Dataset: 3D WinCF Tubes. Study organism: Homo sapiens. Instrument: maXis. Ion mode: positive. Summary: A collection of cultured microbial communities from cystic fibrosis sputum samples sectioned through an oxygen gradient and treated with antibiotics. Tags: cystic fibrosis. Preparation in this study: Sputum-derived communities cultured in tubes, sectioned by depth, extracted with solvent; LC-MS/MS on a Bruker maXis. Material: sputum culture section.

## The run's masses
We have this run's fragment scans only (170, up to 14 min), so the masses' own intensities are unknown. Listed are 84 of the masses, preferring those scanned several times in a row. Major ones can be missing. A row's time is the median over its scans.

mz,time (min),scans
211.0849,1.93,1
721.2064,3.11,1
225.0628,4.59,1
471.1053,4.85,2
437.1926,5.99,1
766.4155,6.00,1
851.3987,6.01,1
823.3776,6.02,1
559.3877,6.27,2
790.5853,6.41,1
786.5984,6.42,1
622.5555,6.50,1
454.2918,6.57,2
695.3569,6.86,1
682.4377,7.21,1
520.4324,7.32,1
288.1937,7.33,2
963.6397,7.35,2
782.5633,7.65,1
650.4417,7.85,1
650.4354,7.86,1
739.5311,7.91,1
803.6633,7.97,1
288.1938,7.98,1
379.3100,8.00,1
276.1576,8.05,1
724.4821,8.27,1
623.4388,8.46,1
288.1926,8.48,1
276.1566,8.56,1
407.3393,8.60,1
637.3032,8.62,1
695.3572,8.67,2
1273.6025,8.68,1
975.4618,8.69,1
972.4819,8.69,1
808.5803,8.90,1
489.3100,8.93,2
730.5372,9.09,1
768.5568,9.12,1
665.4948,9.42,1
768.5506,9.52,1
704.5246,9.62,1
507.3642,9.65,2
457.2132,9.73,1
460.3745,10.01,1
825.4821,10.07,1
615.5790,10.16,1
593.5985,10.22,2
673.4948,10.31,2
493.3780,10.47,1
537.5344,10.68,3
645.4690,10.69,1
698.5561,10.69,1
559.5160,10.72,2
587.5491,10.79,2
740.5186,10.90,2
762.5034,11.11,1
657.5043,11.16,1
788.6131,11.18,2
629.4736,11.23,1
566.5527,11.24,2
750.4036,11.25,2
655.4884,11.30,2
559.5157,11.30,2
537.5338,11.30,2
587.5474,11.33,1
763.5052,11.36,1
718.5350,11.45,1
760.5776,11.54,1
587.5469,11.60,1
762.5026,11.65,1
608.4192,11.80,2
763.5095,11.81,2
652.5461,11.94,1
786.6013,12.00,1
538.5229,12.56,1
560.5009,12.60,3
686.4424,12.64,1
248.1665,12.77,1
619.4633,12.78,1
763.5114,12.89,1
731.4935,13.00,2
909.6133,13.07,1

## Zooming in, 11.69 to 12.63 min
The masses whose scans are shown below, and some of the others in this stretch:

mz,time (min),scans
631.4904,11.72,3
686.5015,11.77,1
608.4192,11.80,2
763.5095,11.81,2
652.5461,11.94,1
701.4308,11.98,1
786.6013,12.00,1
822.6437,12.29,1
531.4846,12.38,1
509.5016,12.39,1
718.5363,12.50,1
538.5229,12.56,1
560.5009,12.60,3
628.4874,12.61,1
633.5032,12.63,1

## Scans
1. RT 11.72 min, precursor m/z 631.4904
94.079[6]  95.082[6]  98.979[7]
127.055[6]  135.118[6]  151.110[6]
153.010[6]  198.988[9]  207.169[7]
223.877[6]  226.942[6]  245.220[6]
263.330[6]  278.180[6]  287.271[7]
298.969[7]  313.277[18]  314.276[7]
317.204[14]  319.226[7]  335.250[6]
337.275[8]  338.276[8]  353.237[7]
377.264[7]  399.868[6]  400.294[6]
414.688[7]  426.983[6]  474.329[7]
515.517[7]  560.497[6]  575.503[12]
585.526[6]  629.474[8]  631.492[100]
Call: Best ion formula, uncertain: C39H67O6+. This scan alone may not settle the call.

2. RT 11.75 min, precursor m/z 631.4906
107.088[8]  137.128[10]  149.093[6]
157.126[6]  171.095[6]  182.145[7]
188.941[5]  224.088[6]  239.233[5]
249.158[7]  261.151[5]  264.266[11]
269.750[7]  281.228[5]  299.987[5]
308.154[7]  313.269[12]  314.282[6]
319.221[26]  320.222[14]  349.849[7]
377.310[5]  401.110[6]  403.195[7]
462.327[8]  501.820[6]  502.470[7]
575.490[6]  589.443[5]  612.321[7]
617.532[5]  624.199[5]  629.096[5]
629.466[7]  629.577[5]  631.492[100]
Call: Best ion formula, uncertain: C39H67O6+. This scan alone may not settle the call.

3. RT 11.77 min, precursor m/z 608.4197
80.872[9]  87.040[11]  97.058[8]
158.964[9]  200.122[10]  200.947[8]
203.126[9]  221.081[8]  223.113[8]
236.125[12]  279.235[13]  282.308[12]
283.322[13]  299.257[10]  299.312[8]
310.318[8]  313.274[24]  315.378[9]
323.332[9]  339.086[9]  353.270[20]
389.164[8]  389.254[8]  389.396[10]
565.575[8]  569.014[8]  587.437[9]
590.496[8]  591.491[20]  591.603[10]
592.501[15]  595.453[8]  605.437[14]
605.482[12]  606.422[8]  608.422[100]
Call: Best ion formula, uncertain: C36H60NNaO3P+. This ion alone may not settle the call.

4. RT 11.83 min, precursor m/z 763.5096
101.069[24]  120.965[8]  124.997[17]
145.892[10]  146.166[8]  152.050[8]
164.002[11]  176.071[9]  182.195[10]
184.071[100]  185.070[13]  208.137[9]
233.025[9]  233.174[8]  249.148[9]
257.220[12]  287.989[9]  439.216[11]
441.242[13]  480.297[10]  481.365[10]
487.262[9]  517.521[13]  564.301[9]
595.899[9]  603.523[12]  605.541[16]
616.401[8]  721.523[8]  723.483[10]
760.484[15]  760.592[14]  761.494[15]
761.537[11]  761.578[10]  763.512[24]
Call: Low-mass fragments fit 146.166 C7H20N3+, 101.069 C4H9N2O+.

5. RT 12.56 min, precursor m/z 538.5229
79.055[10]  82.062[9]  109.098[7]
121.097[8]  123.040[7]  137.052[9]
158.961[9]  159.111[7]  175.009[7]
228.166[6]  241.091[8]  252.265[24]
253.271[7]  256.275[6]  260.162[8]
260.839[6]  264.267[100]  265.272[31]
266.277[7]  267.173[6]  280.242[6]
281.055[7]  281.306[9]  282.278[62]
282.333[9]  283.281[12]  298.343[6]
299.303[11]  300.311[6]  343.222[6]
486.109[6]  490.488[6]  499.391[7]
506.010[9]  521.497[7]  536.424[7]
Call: A weak lead: Cer 34:1;O2, C34H67NO3, [M+H]+. Confidence 0.56.
Annotated peaks: 298.343 C20H44N+; 282.278 C18H36NO+; 264.267 C18H34N+

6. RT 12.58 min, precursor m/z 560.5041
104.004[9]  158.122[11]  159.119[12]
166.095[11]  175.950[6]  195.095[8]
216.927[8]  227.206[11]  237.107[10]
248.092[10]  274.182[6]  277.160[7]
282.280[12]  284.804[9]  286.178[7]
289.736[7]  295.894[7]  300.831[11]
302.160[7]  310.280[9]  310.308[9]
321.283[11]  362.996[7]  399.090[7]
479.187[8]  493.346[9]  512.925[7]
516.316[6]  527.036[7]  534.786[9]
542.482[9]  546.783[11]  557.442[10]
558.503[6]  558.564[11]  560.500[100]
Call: Elutes with scan 5, and together they fit one molecule, C34H67NO3, as [M+H]+ there and [M+Na]+ here. So this ion is probably C34H67NNaO3+.

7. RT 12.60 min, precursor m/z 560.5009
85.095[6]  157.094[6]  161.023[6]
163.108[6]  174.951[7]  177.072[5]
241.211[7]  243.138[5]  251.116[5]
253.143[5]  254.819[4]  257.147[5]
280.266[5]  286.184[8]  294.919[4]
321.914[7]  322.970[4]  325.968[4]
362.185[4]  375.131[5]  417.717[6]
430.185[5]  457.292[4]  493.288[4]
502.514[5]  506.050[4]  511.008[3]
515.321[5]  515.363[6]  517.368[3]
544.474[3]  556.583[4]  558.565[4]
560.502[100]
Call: Appears at about the same time as scan 5, and together they fit one molecule, C34H67NO3, as [M+H]+ there and [M+Na]+ here. The ion is then C34H67NNaO3+.

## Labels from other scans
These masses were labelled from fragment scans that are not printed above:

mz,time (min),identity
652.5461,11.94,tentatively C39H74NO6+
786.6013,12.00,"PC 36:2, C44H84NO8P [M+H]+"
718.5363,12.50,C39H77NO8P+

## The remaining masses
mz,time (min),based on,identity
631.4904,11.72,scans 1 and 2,tentatively C39H67O6+
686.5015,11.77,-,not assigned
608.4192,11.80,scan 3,tentatively C36H60NNaO3P+
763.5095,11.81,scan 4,not assigned
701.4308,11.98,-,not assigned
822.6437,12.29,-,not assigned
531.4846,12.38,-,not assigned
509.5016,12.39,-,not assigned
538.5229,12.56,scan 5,"tentatively Cer 34:1;O2, C34H67NO3 [M+H]+"
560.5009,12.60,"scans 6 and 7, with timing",probably [M+Na]+ of the molecule that gives 538.5229 (tentatively Cer 34:1;O2)
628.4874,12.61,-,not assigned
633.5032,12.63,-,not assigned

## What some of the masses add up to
- At 12.56 min, 2 masses probably come from one molecule, tentatively Cer 34:1;O2 (C34H67NO3): 538.5229 [M+H]+ and 560.5009 [M+Na]+.